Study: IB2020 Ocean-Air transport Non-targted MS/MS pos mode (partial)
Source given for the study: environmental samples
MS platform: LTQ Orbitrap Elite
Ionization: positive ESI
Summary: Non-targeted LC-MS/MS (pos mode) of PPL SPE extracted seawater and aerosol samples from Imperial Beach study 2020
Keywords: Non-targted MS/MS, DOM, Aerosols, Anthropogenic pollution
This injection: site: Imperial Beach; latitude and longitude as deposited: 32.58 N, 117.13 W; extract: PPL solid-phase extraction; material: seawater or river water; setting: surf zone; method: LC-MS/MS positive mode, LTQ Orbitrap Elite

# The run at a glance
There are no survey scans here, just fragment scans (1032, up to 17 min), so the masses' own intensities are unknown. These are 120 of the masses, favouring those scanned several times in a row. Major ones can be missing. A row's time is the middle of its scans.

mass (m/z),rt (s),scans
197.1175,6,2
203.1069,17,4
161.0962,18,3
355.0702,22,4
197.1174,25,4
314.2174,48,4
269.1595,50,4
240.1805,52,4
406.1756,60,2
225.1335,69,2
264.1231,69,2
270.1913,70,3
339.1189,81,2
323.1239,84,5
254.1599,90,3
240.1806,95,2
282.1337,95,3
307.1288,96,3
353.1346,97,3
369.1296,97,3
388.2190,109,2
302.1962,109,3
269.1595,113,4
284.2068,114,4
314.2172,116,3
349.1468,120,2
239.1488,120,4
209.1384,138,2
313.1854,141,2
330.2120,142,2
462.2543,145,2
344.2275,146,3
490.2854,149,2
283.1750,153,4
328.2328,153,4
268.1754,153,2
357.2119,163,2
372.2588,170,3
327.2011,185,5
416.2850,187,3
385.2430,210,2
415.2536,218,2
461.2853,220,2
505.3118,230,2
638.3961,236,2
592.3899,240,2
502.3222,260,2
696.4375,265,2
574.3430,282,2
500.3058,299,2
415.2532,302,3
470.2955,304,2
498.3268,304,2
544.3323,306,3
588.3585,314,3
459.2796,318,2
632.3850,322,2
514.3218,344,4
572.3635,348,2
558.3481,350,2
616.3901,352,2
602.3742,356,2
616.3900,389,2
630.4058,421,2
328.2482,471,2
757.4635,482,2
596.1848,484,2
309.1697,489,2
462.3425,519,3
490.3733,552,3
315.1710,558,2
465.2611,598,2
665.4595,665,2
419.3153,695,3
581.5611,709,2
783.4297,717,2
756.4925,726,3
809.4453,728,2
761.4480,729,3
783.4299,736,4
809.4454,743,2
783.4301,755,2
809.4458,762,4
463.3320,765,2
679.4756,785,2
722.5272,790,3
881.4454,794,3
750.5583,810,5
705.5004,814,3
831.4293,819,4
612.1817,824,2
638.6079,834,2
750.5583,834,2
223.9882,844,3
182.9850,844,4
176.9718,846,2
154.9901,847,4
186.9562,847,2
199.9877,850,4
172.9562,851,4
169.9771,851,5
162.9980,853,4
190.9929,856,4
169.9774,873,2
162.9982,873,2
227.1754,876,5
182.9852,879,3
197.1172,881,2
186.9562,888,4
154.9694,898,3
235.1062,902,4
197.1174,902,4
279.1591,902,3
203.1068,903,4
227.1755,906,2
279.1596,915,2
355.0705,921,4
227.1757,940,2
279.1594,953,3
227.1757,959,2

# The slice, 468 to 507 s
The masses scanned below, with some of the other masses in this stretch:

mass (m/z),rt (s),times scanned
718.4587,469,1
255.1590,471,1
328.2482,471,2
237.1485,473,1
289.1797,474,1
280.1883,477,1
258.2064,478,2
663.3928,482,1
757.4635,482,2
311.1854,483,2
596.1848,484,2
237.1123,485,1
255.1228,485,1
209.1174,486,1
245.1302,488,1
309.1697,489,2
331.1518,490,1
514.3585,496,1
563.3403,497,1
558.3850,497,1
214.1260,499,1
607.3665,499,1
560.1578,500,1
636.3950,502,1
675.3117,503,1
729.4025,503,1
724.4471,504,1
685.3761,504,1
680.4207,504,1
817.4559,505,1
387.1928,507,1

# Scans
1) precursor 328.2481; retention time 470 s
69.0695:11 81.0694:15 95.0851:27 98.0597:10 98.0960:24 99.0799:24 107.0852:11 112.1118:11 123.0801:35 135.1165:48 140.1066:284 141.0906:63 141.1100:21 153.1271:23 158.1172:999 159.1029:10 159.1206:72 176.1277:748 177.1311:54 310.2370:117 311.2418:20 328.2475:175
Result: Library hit: CC(C)CC1NC(=O)CCCCCCCC(C)OC(=O)CC1O; C18H33NO4; [M+H]+.
Fragment ions: 107.0852 = C8H11+ | 112.1118 = C7H14N+ | 123.0801 = C8H11O+ | 135.1165 = C10H15+ | 140.1066 = C8H14NO+ | 158.1172 = C8H16NO2+ | 176.1277 = C8H18NO3+ | 310.2370 = C18H32NO3+ (loss of H2O) | 328.2475 = precursor

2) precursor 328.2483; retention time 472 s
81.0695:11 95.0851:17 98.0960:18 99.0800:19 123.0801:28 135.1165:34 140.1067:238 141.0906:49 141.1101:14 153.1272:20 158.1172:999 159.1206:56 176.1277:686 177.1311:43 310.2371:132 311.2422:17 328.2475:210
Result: [M+H]+ of C18H33NO4; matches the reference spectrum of CC(C)CC1NC(=O)CCCCCCCC(C)OC(=O)CC1O.
Fragment ions: 123.0801 = C8H11O+ | 135.1165 = C10H15+ | 140.1067 = C8H14NO+ | 158.1172 = C8H16NO2+ | 176.1277 = C8H18NO3+ | 310.2371 = C18H32NO3+ (loss of H2O) | 328.2475 = precursor

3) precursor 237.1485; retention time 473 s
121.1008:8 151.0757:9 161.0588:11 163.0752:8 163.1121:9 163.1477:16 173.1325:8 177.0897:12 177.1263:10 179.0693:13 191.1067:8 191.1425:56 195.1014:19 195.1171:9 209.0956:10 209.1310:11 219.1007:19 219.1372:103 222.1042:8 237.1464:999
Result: Composition C14H21O3+; not identified further. (p = 1.00).
Fragment ions: 121.1008 = C9H13+ | 151.0757 = C9H11O2+ (loss of C5H10O) | 163.0752 = C10H11O2+ (loss of C4H10O) | 163.1121 = C11H15O+ (loss of C3H6O2) | 163.1477 = C12H19+ (loss of C2H2O3) | 173.1325 = C13H17+ (loss of CH2O2 + H2O) | 177.0897 = C11H13O2+ (loss of C3H8O) | 177.1263 = C12H17O+ (loss of C2H4O2) | 179.0693 = C10H11O3+ (loss of C4H10) | 191.1067 = C12H15O2+ (loss of C2H6O) | 191.1425 = C13H19O+ (loss of CH2O2) | 195.1014 = C11H15O3+ (loss of C3H6) | 219.1372 = C14H19O2+ (loss of H2O) | 237.1464 = precursor

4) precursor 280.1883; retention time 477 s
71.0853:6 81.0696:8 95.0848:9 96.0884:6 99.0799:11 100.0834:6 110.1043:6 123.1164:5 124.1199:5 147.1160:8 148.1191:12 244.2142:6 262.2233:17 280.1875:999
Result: Composition C14H27NNaO3+; not identified further. This ion alone may not settle the call.

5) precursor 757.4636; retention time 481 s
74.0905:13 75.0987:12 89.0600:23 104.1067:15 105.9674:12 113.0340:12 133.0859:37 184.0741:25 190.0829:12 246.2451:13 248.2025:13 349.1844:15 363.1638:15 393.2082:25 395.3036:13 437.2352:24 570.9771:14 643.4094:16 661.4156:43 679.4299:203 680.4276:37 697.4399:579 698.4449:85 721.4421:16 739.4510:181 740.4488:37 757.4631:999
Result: Tentative composition C42H65N2O10+. This scan alone may not settle the call. (p = 0.86).
Fragment ions: 437.2352 = C20H37O10+ | 679.4299 = C40H59N2O7+ (loss of C2H6O3) | 697.4399 = C40H61N2O8+ (loss of C2H4O2) | 739.4510 = C42H63N2O9+ (loss of H2O) | 757.4631 = precursor

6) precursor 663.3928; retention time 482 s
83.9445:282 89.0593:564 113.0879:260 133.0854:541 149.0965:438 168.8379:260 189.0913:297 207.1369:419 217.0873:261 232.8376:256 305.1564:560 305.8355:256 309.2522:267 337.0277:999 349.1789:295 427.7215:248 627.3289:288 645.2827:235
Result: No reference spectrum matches. No confident formula. Low-mass fragments fit 89.0593 C4H9O2+.

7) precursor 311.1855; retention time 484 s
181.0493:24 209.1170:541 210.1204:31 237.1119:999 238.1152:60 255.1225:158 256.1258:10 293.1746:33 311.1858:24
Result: Likely formula C17H26O5 ([M+H]+, ion C17H27O5+). (p = 0.82).
Fragment ions: 209.1170 = C12H17O3+ | 237.1119 = C13H17O4+ (loss of C4H10O) | 255.1225 = C13H19O5+ (loss of C4H8) | 311.1858 = precursor

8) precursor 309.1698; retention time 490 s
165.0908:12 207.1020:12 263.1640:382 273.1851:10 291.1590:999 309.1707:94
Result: Likely formula C17H24O5 ([M+H]+, ion C17H25O5+). (p = 0.76).
Fragment ions: 263.1640 = C16H23O3+ (loss of CH2O2) | 291.1590 = C17H23O4+ (loss of H2O) | 309.1707 = precursor

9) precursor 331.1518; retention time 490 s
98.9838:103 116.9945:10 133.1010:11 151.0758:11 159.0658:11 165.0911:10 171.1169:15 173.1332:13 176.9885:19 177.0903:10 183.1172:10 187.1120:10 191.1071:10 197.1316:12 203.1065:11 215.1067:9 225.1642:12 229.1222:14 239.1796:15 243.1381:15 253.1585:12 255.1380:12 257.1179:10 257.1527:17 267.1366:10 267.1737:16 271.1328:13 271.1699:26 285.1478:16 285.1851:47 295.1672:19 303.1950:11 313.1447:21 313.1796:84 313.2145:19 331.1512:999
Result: Comes out with scan 8, and the two masses fit one molecule, C17H24O5, as [M+H]+ there and [M+Na]+ here. That would make the ion C17H24NaO5+.

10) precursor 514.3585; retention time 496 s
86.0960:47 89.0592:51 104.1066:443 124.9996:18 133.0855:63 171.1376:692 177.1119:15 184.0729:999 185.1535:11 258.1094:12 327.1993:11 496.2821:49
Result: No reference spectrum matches. No confident formula. Low-mass fragments fit 171.1376 C10H19O2+, 104.1066 C5H14NO+, 89.0592 C4H9O2+.

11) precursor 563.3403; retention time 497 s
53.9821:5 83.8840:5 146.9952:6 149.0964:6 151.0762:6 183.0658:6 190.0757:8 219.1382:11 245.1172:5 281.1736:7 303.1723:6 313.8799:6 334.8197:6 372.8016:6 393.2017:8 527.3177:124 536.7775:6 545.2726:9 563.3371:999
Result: [M+Na]+ of C26H52O11; best candidate, uncertain: CCCCCCCC(=O)OCCOCCOCCOCCOCCOCCOCCOCCOCCO. This ion alone may not settle the call. (p = 0.70).
Fragment ions: 149.0964 = C10H13O+ | 219.1382 = C14H19O2+ | 245.1172 = C15H17O3+ | 281.1736 = C16H25O4+ | 303.1723 = C22H23O+ | 563.3371 = precursor

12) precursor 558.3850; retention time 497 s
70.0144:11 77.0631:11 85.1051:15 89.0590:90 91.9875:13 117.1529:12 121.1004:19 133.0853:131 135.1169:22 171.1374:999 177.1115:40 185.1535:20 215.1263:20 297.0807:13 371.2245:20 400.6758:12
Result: Comes out with scan 11, and the two masses fit one molecule, C26H52O11, as [M+Na]+ there and [M+NH4]+ here. Likely CCCCCCCC(=O)OCCOCCOCCOCCOCCOCCOCCOCCOCCO (C26H52O11, [M+NH4]+). (p = 0.73).
Candidates for C26H52O11 [M+NH4]+, with the chance of each: CCCCCCCC(=O)OCCOCCOCCOCCOCCOCCOCCOCCOCCO: 73% | CCCCC(CC)C(=O)OCCOCCOCCOCCOCCOCCOCCOCCOCCO: 5% | other: 22%
Fragment ions: 89.0590 = C4H9O2+ | 171.1374 = C10H19O2+

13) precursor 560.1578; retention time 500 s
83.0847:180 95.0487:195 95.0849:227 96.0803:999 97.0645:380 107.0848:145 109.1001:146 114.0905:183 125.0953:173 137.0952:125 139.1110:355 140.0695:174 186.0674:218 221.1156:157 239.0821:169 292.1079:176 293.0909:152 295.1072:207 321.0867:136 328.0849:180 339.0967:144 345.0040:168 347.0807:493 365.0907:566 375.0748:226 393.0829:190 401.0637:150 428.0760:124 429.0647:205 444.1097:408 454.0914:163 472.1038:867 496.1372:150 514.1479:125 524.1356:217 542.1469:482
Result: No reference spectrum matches. Ranked ion formulas (unconfirmed): C27H30NO10S+ 0.81. If C27H30NO10S+: assigned ions: 542.1469 C27H28NO9S+, 524.1356 C27H26NO8S+, 472.1038 C23H22NO8S+, 444.1097 C22H22NO7S+, 428.0760 C24H14NO7+, 393.0829 C15H21O10S+, 345.0040 C16H9O7S+, 328.0849 C14H18NO6S+, 221.1156 C13H17O3+, 140.0695 C7H10NO2+, 139.1110 C9H15O+, 137.0952 C9H13O+, 125.0953 C8H13O+, 114.0905 C6H12NO+, 109.1001 C8H13+, 107.0848 C8H11+, 97.0645 C6H9O+, 96.0803 C6H10N+, 95.0849 C7H11+, 95.0487 C6H7O+, 83.0847 C6H11+. Neutral losses: H2O to 542.1469, 2 H2O to 524.1356.

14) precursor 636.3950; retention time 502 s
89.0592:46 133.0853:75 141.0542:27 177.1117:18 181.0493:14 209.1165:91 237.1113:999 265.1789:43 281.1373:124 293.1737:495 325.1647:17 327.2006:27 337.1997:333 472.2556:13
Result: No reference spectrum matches. Ranked ion formulas (unconfirmed): C31H58NO12+ 0.80. If C31H58NO12+: fragments: 337.1997 C19H29O5+, 293.1737 C17H25O4+, 281.1373 C15H21O5+, 265.1789 C16H25O3+, 237.1113 C13H17O4+, 209.1165 C12H17O3+, 89.0592 C4H9O2+.

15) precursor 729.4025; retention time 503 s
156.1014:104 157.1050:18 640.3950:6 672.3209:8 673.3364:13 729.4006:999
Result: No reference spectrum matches. No confident formula. Neutral losses: C4H8 to 673.3364. Low-mass fragments fit 156.1014 C8H14NO2+.

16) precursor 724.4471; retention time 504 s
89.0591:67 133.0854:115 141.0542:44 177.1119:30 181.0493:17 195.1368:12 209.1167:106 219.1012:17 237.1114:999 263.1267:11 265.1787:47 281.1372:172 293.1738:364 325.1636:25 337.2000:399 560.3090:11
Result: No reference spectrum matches. Ranked ion formulas (unconfirmed): C35H66NO14+ 0.76. The first would be C35H62O14 as [M+NH4]+. If C35H66NO14+: fragments: 337.2000 C19H29O5+, 293.1738 C17H25O4+, 281.1372 C15H21O5+, 265.1787 C16H25O3+, 237.1114 C13H17O4+, 209.1167 C12H17O3+, 141.0542 C7H9O3+, 89.0591 C4H9O2+.

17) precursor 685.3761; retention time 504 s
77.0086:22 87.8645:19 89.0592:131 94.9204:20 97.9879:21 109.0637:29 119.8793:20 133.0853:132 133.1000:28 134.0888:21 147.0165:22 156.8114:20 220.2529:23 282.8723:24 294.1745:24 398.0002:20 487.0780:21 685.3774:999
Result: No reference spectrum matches. No confident formula. Low-mass fragments fit 89.0592 C4H9O2+.

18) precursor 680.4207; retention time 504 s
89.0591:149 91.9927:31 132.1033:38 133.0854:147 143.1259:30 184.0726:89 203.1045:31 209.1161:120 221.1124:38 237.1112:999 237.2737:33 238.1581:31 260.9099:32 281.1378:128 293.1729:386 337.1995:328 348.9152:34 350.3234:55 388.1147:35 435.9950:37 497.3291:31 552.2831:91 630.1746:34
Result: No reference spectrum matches. Ranked ion formulas (unconfirmed): C33H62NO13+ 0.67. The first would be C33H58O13 as [M+NH4]+. If C33H62NO13+: fragment formulas: 337.1995 C19H29O5+, 293.1729 C17H25O4+, 281.1378 C15H21O5+, 237.1112 C13H17O4+, 209.1161 C12H17O3+, 89.0591 C4H9O2+.

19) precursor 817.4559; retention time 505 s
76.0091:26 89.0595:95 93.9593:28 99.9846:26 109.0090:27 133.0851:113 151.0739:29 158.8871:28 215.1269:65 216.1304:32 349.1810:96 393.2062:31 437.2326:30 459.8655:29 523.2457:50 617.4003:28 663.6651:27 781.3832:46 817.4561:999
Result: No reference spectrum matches. No confident formula. Low-mass fragments fit 89.0595 C4H9O2+.

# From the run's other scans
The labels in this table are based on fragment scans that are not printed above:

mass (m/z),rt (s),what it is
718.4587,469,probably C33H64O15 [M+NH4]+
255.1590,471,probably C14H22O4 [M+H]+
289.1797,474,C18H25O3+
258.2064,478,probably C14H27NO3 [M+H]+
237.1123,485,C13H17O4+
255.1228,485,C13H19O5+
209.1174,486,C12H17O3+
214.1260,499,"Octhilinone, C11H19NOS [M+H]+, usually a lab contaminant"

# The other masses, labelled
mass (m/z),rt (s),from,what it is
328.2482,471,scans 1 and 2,"putatively CC(C)CC1NC(=O)CCCCCCCC(C)OC(=O)CC1O, C18H33NO4 [M+H]+"
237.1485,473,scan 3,C14H21O3+
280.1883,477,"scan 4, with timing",probably [M+Na]+ of the molecule that gives 258.2064 (C14H27NO3)
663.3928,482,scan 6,not assigned
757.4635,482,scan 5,tentatively C42H65N2O10+
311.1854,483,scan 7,probably C17H26O5 [M+H]+
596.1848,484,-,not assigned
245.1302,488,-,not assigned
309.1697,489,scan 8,probably C17H24O5 [M+H]+
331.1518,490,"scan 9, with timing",probably [M+Na]+ of the molecule that gives 309.1697 (C17H24O5)
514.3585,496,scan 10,not assigned
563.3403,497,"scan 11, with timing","probably [M+Na]+ of the molecule that gives 558.3850 (likely CCCCCCCC(=O)OCCOCCOCCOCCOCCOCCOCCOCCOCCO), usually a lab contaminant"
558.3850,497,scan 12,"likely CCCCCCCC(=O)OCCOCCOCCOCCOCCOCCOCCOCCOCCO, C26H52O11 [M+NH4]+, usually a lab contaminant"
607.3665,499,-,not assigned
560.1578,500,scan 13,not assigned
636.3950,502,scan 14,not assigned
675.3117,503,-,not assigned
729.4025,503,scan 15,not assigned
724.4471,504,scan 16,not assigned
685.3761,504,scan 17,not assigned
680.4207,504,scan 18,not assigned
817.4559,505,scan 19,not assigned
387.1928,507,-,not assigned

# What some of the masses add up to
- At 478 s, 2 masses probably come from one molecule, C14H27NO3: 258.2064 [M+H]+ and 280.1883 [M+Na]+.
- At 489 s, 2 masses probably come from one molecule, C17H24O5: 309.1697 [M+H]+ and 331.1518 [M+Na]+.
- At 497 s, 2 masses probably come from one molecule, likely CCCCCCCC(=O)OCCOCCOCCOCCOCCOCCOCCOCCOCCO (C26H52O11), usually a lab contaminant: 558.3850 [M+NH4]+ and 563.3403 [M+Na]+.